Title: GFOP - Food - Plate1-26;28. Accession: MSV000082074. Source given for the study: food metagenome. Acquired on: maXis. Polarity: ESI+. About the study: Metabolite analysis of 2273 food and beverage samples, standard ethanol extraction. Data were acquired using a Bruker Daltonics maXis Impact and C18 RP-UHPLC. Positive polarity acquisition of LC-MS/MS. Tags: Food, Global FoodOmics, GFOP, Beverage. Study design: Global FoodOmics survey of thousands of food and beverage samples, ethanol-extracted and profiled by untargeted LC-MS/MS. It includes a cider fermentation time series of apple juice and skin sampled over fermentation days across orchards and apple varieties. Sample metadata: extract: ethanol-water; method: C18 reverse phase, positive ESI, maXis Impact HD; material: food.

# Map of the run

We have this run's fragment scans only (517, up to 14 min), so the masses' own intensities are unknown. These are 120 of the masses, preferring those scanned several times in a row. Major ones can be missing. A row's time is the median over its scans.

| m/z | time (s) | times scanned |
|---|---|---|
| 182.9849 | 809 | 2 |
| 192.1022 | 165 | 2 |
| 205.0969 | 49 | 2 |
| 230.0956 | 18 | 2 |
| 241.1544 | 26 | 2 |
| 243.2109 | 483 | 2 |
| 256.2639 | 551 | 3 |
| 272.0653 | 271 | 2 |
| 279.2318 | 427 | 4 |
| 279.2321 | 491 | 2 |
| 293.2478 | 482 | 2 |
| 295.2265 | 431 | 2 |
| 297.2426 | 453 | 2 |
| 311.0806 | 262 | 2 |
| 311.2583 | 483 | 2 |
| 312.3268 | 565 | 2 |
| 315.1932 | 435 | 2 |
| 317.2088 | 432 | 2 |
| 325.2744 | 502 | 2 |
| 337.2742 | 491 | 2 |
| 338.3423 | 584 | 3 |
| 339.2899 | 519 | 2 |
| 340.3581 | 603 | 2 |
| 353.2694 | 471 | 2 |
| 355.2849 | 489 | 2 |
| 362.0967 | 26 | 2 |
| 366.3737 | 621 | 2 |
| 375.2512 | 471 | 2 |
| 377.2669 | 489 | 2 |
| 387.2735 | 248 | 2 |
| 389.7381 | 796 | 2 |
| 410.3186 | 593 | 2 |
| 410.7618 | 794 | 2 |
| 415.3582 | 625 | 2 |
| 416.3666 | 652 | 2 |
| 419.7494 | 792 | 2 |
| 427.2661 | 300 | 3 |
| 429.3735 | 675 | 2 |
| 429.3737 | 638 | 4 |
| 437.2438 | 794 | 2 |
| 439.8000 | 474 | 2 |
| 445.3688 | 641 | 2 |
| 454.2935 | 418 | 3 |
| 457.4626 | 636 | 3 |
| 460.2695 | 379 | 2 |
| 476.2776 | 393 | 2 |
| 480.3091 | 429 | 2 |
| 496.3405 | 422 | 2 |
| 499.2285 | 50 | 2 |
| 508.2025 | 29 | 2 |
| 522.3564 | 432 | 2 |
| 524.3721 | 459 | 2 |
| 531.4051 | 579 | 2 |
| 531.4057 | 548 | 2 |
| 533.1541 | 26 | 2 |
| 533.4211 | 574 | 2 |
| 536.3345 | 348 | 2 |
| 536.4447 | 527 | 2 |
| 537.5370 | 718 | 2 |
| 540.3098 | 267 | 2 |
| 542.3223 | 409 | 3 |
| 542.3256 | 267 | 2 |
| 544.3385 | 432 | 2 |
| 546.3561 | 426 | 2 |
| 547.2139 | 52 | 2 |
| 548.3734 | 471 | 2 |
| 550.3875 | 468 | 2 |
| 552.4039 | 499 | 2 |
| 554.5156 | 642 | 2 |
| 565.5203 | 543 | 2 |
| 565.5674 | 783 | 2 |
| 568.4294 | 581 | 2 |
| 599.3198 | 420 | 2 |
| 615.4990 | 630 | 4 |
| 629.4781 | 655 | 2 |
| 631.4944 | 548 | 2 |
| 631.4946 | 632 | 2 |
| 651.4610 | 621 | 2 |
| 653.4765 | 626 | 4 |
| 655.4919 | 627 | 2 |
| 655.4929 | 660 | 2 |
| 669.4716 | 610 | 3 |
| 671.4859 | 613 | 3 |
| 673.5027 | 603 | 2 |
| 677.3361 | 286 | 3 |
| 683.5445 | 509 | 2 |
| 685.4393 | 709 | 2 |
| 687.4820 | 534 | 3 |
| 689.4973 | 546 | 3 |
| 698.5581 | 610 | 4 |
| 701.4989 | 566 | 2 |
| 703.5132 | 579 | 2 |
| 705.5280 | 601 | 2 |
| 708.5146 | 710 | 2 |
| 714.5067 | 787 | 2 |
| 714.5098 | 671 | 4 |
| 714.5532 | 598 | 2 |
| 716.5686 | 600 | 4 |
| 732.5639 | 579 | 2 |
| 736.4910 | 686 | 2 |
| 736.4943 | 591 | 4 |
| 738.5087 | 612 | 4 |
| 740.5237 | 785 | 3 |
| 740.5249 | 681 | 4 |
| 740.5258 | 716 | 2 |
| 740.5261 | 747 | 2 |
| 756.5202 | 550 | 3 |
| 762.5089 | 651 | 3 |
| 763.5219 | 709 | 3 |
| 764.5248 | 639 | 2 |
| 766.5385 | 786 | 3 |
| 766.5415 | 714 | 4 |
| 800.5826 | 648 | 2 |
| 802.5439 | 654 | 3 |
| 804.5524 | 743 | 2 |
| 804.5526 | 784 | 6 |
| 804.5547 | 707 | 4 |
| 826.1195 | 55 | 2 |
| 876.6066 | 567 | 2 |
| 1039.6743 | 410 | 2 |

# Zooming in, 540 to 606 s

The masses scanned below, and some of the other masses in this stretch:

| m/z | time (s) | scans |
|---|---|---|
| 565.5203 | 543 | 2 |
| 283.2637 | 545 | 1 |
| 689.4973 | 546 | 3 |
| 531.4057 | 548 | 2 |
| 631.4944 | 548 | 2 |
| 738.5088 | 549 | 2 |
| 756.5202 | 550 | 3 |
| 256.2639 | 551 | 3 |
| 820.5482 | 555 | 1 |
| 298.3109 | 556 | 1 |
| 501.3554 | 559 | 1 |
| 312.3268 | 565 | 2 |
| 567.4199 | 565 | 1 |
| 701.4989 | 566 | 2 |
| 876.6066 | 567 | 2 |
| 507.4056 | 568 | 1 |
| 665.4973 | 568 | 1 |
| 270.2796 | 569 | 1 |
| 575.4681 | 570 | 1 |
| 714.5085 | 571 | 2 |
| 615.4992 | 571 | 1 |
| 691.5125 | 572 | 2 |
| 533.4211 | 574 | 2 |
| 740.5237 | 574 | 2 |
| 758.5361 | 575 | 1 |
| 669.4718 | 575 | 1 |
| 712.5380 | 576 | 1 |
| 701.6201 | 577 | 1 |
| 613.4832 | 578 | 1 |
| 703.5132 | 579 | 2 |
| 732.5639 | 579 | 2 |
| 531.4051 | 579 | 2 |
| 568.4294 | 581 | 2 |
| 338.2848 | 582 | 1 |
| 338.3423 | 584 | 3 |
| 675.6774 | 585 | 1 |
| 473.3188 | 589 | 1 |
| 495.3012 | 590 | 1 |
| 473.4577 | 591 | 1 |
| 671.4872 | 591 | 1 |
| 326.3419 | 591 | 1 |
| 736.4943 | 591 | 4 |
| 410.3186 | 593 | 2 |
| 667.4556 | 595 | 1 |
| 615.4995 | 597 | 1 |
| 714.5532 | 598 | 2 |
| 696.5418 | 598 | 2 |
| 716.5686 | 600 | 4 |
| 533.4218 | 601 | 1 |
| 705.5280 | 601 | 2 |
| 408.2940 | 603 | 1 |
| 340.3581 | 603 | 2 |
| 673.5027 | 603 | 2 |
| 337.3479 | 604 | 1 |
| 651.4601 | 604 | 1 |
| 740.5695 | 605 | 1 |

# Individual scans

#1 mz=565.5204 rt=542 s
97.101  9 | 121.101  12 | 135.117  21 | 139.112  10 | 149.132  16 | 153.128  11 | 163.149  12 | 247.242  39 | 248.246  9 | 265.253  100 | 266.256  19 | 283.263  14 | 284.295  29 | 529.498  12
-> The ion is C36H69O4+. Likely class: Fatty Acyls.
Annotated peaks:
  529.498 = C36H65O2+
  283.263 = C18H35O2+
  265.253 = C18H33O+
  247.242 = C18H31+
  163.149 = C12H19+
  153.128 = C10H17O+
  149.132 = C11H17+
  139.112 = C9H15O+
  135.117 = C10H15+
  121.101 = C9H13+
  97.101 = C7H13+

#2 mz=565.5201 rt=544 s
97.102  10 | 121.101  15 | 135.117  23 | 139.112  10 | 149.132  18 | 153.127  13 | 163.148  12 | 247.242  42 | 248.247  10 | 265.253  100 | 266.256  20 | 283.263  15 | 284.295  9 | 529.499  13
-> The ion is C36H69O4+. Likely class: Fatty Acyls.
Annotated peaks:
  529.499 = C36H65O2+
  283.263 = C18H35O2+
  265.253 = C18H33O+
  247.242 = C18H31+
  163.148 = C12H19+
  153.127 = C10H17O+
  149.132 = C11H17+
  139.112 = C9H15O+
  135.117 = C10H15+
  121.101 = C9H13+
  97.102 = C7H13+

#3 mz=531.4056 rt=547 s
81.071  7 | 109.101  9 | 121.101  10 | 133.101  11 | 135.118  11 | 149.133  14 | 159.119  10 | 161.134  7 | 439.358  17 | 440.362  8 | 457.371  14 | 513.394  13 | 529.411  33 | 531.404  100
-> Precursor loses H2O to 513.394. Fragments with one fitting formula: 149.133 C11H17+, 133.101 C10H13+, 121.101 C9H13+, 109.101 C8H13+.

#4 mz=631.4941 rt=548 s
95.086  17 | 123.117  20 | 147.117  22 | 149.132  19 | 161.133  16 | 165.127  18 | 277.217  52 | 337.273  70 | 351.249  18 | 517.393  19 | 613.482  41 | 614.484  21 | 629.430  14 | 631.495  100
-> Ion formula probably C39H67O6+.
Annotated peaks:
  631.495 = C39H67O6+ precursor
  613.482 = C39H65O5+
  337.273 = C21H37O3+
  277.217 = C18H29O2+
  165.127 = C11H17O+
  161.133 = C12H17+
  149.132 = C11H17+
  147.117 = C11H15+
  123.117 = C9H15+
  95.086 = C7H11+

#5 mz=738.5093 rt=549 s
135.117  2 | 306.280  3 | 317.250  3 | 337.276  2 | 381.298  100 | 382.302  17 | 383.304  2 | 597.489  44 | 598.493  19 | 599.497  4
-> phosphatidylethanolamine; PE 36:5; C41H72NO8P; [M+H]+.
Annotated peaks:
  597.489 = C39H65O4+
  381.298 = C23H41O4+

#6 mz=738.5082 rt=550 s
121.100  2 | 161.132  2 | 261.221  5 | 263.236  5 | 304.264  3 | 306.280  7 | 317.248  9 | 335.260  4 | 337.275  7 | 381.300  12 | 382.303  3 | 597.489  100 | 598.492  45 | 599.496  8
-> phosphatidylethanolamine; PE 36:5; C41H72NO8P; [M+H]+.
Annotated peaks:
  597.489 = C39H65O4+
  381.300 = C23H41O4+
  337.275 = C21H37O3+
  317.248 = C21H33O2+
  306.280 = C20H36NO+
  263.236 = C18H31O+
  261.221 = C18H29O+

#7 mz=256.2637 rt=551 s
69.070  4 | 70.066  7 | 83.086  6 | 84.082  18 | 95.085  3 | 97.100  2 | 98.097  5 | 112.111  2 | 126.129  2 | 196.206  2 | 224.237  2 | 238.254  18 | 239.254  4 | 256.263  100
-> Ion C16H34NO+, likely [M+H]+ of C16H33NO; structure open.
Annotated peaks:
  256.263 = C16H34NO+ precursor
  238.254 = C16H32N+
  224.237 = C15H30N+
  196.206 = C13H26N+
  126.129 = C8H16N+
  112.111 = C7H14N+
  98.097 = C6H12N+
  97.100 = C7H13+
  95.085 = C7H11+
  84.082 = C5H10N+
  83.086 = C6H11+
  70.066 = C4H8N+
  69.070 = C5H9+

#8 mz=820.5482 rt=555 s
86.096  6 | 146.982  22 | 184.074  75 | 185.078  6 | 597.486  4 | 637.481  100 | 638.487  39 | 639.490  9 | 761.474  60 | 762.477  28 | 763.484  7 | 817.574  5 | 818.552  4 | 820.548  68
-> Ion C44H80NNaO9P+, likely [M+Na]+ of C44H80NO9P; structure open. Likely class: Glycerophospholipids.
Annotated peaks:
  820.548 = C44H80NNaO9P+ precursor
  761.474 = C41H71NaO9P+
  146.982 = C2H5NaO4P+
  86.096 = C5H12N+

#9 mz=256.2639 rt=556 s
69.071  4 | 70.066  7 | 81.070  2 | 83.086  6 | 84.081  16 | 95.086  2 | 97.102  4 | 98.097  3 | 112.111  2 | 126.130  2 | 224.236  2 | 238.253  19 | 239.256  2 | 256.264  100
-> The ion is C16H34NO+.
Annotated peaks:
  256.264 = C16H34NO+ precursor
  238.253 = C16H32N+
  112.111 = C7H14N+
  98.097 = C6H12N+
  97.102 = C7H13+
  95.086 = C7H11+
  84.081 = C5H10N+
  83.086 = C6H11+
  81.070 = C6H9+

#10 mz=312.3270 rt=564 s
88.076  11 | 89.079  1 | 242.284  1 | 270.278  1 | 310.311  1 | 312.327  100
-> Ion C20H42NO+, likely [M+H]+ of C20H41NO; structure open.
Annotated peaks:
  312.327 = C20H42NO+ precursor
  242.284 = C16H36N+
  88.076 = C4H10NO+
Possible structures for C20H41NO [M+H]+ (probability):
  N-hexadecylbutanamide, CCCCCCCCCCCCCCCCNC(=O)CCC: 0.15
  N-hexadecyl-2-methylpropanamide, CCCCCCCCCCCCCCCCNC(=O)C(C)C: 0.06
  4-hexadecylmorpholine, CCCCCCCCCCCCCCCCN1CCOCC1: 0.04
  something else: 0.75

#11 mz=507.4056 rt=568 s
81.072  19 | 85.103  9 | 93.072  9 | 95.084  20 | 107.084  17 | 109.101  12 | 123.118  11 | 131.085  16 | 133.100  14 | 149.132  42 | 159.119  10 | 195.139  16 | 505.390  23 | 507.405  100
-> Fragments with one fitting formula: 109.101 C8H13+.

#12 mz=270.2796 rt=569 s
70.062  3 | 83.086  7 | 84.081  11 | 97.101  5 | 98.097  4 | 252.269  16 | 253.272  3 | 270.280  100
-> Ion C17H36NO+, likely [M+H]+ of C17H35NO; structure open.
Annotated peaks:
  270.280 = C17H36NO+ precursor
  252.269 = C17H34N+
  98.097 = C6H12N+
  97.101 = C7H13+
  84.081 = C5H10N+
  83.086 = C6H11+
Possible structures for C17H35NO [M+H]+ (probability):
  1-aminoheptadec-3-en-2-ol, CCCCCCCCCCCCCC=CC(O)CN: 0.07
  N,N-dimethylpentadec-1-en-1-amine oxide, CCCCCCCCCCCCCC=C[N+](C)(C)[O-]: 0.06
  3-(tetradec-1-enylamino)propan-1-ol, CCCCCCCCCCCCC=CNCCCO: 0.03
  something else: 0.84

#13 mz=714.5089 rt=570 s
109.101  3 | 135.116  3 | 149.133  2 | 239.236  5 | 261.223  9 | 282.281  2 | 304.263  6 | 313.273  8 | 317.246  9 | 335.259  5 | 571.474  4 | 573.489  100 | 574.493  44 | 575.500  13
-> Level 3: PE 34:3 | C39H72NO8P | [M+H]+.
Annotated peaks:
  573.489 = C37H65O4+
  571.474 = C37H63O4+
  317.246 = C21H33O2+
  313.273 = C19H37O3+
  304.263 = C20H34NO+

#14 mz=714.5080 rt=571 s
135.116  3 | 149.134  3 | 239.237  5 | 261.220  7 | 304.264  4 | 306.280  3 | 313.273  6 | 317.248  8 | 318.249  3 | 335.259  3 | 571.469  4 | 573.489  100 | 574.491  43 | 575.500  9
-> [M+H]+ of PE 34:3, C39H72NO8P (rule-based lipid annotation). Only the total of carbons and double bonds is known.
Annotated peaks:
  573.489 = C37H65O4+
  317.248 = C21H33O2+
  313.273 = C19H37O3+
  261.220 = C18H29O+
  239.237 = C16H31O+

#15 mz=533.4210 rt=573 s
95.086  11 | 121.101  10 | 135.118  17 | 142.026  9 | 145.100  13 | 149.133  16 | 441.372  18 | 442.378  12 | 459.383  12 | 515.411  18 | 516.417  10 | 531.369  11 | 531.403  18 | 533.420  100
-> Fragments with one fitting formula: 145.100 C11H13+, 121.101 C9H13+, 95.086 C7H11+.

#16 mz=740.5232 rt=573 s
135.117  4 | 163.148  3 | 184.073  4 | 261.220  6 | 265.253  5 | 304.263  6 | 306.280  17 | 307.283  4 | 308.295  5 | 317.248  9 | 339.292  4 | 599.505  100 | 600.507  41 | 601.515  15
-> phosphatidylethanolamine; PE 36:4; C41H74NO8P; [M+H]+. Sum composition; the individual chains are not resolved.
Annotated peaks:
  599.505 = C39H67O4+
  317.248 = C21H33O2+
  308.295 = C20H38NO+
  306.280 = C20H36NO+
  304.263 = C20H34NO+
  265.253 = C18H33O+

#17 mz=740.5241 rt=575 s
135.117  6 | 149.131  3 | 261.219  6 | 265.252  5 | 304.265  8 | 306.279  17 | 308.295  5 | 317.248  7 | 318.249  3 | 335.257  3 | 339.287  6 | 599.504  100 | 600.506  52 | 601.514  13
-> [M+H]+ of PE 36:4, C41H74NO8P (rule-based lipid annotation).
Annotated peaks:
  599.504 = C39H67O4+
  317.248 = C21H33O2+
  308.295 = C20H38NO+
  306.279 = C20H36NO+
  265.252 = C18H33O+
  135.117 = C10H15+

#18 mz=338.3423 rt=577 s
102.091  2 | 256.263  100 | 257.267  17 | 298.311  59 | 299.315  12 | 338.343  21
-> The ion is C22H44NO+.
Annotated peaks:
  338.343 = C22H44NO+ precursor
  298.311 = C19H40NO+
  256.263 = C16H34NO+
Possible structures for C22H43NO [M+H]+ (probability):
  N-cyclohexylhexadecanamide, CCCCCCCCCCCCCCCC(=O)NC1CCCCC1: 0.31
  something else: 0.69

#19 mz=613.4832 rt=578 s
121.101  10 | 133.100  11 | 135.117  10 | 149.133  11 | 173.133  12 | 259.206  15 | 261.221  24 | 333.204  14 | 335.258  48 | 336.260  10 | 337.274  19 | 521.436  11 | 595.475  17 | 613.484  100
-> Ion C39H65O5+, likely [M+H]+ of C39H64O5; structure open. Likely class: Glycerolipids.
Annotated peaks:
  613.484 = C39H65O5+ precursor
  521.436 = C36H57O2+
  337.274 = C21H37O3+
  335.258 = C21H35O3+
  261.221 = C18H29O+
  259.206 = C18H27O+
  173.133 = C13H17+
  149.133 = C11H17+
  135.117 = C10H15+
  133.100 = C10H13+
  121.101 = C9H13+

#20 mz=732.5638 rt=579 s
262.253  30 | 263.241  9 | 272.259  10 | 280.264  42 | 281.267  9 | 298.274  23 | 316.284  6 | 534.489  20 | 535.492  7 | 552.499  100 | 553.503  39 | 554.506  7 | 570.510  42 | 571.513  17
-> Ion C40H78NO10+, likely [M+H]+ of C40H77NO10; structure open. Likely class: Sphingolipids.
Annotated peaks:
  570.510 = C34H68NO5+
  552.499 = C34H66NO4+
  534.489 = C34H64NO3+
  316.284 = C18H38NO3+
  298.274 = C18H36NO2+
  280.264 = C18H34NO+
  272.259 = C16H34NO2+
  262.253 = C18H32N+

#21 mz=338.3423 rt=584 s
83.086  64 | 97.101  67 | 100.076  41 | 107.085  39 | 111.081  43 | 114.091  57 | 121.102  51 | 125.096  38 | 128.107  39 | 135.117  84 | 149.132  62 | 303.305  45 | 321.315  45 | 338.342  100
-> The ion is C22H44NO+. Likely class: Fatty Acyls.
Annotated peaks:
  338.342 = C22H44NO+ precursor
  321.315 = C22H41O+
  303.305 = C22H39+
  149.132 = C11H17+
  135.117 = C10H15+
  128.107 = C7H14NO+
  125.096 = C8H13O+
  121.102 = C9H13+
  114.091 = C6H12NO+
  111.081 = C7H11O+
  107.085 = C8H11+
  100.076 = C5H10NO+
  97.101 = C7H13+
  83.086 = C6H11+

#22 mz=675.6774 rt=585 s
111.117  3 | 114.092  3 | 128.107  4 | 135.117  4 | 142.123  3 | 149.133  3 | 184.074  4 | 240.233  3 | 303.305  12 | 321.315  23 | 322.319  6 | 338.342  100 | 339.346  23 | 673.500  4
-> The ion is C44H87N2O2+. Likely class: Fatty Acyls.
Annotated peaks:
  338.342 = C22H44NO+
  321.315 = C22H41O+
  303.305 = C22H39+
  135.117 = C10H15+

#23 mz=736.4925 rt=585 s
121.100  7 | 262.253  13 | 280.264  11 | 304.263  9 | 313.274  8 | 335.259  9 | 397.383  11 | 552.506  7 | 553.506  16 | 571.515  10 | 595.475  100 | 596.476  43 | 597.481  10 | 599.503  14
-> Level 3: PE 36:6 | C41H70NO8P | [M+H]+.
Annotated peaks:
  599.503 = C39H67O4+
  595.475 = C35H66NO4P+•
  397.383 = C29H49+
  335.259 = C21H35O3+
  313.274 = C19H37O3+
  304.263 = C20H34NO+
  280.264 = C18H34NO+
  262.253 = C18H32N+

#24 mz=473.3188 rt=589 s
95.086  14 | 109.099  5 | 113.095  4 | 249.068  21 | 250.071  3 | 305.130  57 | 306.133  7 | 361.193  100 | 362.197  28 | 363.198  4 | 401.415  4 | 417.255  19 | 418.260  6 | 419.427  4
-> Ion C29H46O3P+, likely [M+H]+ of C29H45O3P; structure open. Likely class: Benzene and substituted derivatives.
Annotated peaks:
  417.255 = C25H38O3P+
  361.193 = C21H30O3P+
  305.130 = C17H22O3P+
  249.068 = C13H14O3P+
  95.086 = C7H11+
Possible structures for C29H45O3P [M+H]+ (probability):
  CC(C)(C)c1ccc(OP(C)(=O)Oc2ccc(C(C)(C)C)cc2C(C)(C)C)c(C(C)(C)C)c1: 0.25
  bis(2,4-ditert-butylphenyl) methyl phosphite, COP(Oc1ccc(C(C)(C)C)cc1C(C)(C)C)Oc1ccc(C(C)(C)C)cc1C(C)(C)C: 0.14
  Cc1cc(C(C)(C)C)c(OP(O)Oc2ccc(C(C)(C)C)cc2C(C)(C)C)c(C(C)(C)C)c1: 0.11
  something else: 0.50

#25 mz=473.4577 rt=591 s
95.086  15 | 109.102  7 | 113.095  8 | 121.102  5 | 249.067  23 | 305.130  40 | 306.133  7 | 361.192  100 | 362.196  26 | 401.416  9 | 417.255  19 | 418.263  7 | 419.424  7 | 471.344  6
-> Fragments with one fitting formula: 109.102 C8H13+, 95.086 C7H11+.

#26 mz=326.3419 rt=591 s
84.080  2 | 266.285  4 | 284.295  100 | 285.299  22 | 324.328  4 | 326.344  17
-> The ion is C21H44NO+.
Annotated peaks:
  326.344 = C21H44NO+ precursor
  284.295 = C18H38NO+

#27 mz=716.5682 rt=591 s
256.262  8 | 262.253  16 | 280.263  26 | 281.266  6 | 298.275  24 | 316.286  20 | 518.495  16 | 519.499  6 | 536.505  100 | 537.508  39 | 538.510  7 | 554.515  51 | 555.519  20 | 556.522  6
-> Ion C40H78NO9+, likely [M+H]+ of C40H77NO9; structure open. Likely class: Fatty Acyls.
Annotated peaks:
  554.515 = C34H68NO4+
  536.505 = C34H66NO3+
  518.495 = C34H64NO2+
  298.275 = C18H36NO2+
  280.263 = C18H34NO+
  262.253 = C18H32N+

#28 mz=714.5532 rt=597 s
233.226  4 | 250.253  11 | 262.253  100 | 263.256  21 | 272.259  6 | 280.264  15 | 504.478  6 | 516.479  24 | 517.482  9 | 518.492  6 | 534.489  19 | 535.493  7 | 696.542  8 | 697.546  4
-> Tentatively the lipid HexCer 34:2;O3 (C40H75NO9, [M+H]+).
Annotated peaks:
  696.542 = C40H74NO8+
  534.489 = C34H64NO3+
  518.492 = C34H64NO2+
  516.479 = C34H62NO2+
  504.478 = C33H62NO2+
  280.264 = C18H34NO+
  272.259 = C16H34NO2+
  262.253 = C18H32N+
  250.253 = C17H32N+
  233.226 = C17H29+

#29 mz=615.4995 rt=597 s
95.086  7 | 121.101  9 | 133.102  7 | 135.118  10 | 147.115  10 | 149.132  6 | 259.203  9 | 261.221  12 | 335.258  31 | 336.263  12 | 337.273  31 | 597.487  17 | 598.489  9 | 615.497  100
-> Ion formula probably C39H67O5+.
Annotated peaks:
  615.497 = C39H67O5+ precursor
  597.487 = C39H65O4+
  337.273 = C21H37O3+
  335.258 = C21H35O3+
  261.221 = C18H29O+
  149.132 = C11H17+
  133.102 = C10H13+
  121.101 = C9H13+
  95.086 = C7H11+

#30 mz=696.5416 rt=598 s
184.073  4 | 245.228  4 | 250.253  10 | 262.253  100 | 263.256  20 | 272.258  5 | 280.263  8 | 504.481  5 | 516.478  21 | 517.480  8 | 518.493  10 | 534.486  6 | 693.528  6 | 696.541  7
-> Elutes with scan 28, and together they fit one molecule, C40H75NO9, as [M+H]+ there and [M+H-H2O]+ here. So this ion is probably C40H74NO8+.
Annotated peaks:
  696.541 = C40H74NO8+ precursor
  534.486 = C34H64NO3+
  518.493 = C34H64NO2+
  516.478 = C34H62NO2+
  280.263 = C18H34NO+
  272.258 = C16H34NO2+
  262.253 = C18H32N+
  250.253 = C17H32N+

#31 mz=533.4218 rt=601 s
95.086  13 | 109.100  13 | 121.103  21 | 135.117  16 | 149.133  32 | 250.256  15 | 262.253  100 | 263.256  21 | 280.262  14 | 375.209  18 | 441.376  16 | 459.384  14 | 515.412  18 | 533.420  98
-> Fragments with one fitting formula: 135.117 C10H15+, 95.086 C7H11+.

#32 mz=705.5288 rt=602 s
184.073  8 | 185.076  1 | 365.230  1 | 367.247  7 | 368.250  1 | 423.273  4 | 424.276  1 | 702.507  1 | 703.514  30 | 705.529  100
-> Ion formula probably C40H74NaO8+.

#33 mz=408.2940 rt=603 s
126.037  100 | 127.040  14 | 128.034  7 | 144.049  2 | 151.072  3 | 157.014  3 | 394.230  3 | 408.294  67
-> Ion C24H42NO2S+, likely [M+H]+ of C24H41NO2S; structure open.
Annotated peaks:
  408.294 = C24H42NO2S+ precursor
  126.037 = C6H8NS+

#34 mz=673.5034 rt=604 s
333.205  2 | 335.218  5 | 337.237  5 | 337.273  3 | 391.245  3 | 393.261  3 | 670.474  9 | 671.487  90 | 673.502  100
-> Ion formula probably C39H70NaO7+.

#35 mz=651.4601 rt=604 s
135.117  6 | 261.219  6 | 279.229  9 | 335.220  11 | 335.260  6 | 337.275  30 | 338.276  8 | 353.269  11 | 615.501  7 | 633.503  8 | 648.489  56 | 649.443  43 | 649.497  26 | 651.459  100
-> Ion formula probably C39H64NaO6+. This scan alone may not settle the call.

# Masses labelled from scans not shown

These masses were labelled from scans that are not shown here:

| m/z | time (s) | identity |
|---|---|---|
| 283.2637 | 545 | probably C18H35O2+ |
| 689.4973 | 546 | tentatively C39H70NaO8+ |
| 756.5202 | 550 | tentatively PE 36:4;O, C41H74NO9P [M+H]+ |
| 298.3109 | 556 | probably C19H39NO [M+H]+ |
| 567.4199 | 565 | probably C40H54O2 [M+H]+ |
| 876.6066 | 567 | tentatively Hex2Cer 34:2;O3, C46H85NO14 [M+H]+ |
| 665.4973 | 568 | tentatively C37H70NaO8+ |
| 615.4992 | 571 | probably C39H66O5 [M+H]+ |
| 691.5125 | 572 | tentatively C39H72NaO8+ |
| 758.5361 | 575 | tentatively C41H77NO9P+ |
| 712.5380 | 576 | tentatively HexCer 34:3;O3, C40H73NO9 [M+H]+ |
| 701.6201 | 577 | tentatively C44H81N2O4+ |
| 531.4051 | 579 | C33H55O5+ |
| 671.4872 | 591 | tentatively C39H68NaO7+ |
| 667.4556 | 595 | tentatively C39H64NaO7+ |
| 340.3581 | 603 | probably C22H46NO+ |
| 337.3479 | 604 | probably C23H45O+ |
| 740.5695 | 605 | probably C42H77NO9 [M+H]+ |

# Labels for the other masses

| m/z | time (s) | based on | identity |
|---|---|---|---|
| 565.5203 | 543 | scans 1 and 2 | C36H69O4+ |
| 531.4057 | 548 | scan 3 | no label |
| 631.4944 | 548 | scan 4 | tentatively C39H67O6+ |
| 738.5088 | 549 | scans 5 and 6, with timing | PE 36:5, C41H72NO8P [M+H]+, though it may just be [M+H-H2O]+ of the molecule that gives 756.5202 (tentatively PE 36:4;O) |
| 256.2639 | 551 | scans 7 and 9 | probably C16H33NO [M+H]+ |
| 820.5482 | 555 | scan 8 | probably C44H80NO9P [M+Na]+ |
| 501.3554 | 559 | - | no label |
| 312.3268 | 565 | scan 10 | probably C20H41NO [M+H]+ |
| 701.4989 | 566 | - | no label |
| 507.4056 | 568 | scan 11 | no label |
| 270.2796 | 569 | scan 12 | probably C17H35NO [M+H]+ |
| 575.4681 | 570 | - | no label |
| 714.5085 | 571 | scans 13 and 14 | PE 34:3, C39H72NO8P [M+H]+ |
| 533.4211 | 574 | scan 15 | no label |
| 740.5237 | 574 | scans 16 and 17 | PE 36:4, C41H74NO8P [M+H]+ |
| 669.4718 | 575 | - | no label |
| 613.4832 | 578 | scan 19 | probably C39H64O5 [M+H]+ |
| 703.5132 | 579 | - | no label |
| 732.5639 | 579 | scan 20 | probably C40H77NO10 [M+H]+ |
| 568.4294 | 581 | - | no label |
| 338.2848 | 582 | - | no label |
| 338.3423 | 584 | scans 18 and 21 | C22H44NO+ |
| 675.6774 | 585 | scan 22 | C44H87N2O2+ |
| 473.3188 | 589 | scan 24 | probably C29H45O3P [M+H]+ |
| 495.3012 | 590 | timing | probably [M+Na]+ of the molecule that gives 473.3188 (C29H45O3P) |
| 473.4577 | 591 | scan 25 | no label |
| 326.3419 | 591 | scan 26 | C21H44NO+ |
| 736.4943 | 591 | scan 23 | PE 36:6, C41H70NO8P [M+H]+ |
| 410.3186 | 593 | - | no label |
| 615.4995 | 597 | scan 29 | tentatively C39H67O5+ |
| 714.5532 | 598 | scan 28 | tentatively HexCer 34:2;O3, C40H75NO9 [M+H]+ |
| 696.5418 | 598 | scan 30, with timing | probably [M+H-H2O]+ of the molecule that gives 714.5532 (tentatively HexCer 34:2;O3) |
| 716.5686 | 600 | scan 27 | probably C40H77NO9 [M+H]+ |
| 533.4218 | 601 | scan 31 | no label |
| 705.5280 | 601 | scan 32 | tentatively C40H74NaO8+ |
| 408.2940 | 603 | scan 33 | probably C24H41NO2S [M+H]+ |
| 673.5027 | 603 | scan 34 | tentatively C39H70NaO7+ |
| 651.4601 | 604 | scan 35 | tentatively C39H64NaO6+ |

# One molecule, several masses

- At 589 s, 2 masses probably come from one molecule, C29H45O3P: 473.3188 [M+H]+ and 495.3012 [M+Na]+.
- At 598 s, 2 masses probably come from one molecule, tentatively HexCer 34:2;O3 (C40H75NO9): 714.5532 [M+H]+ and 696.5418 [M+H-H2O]+.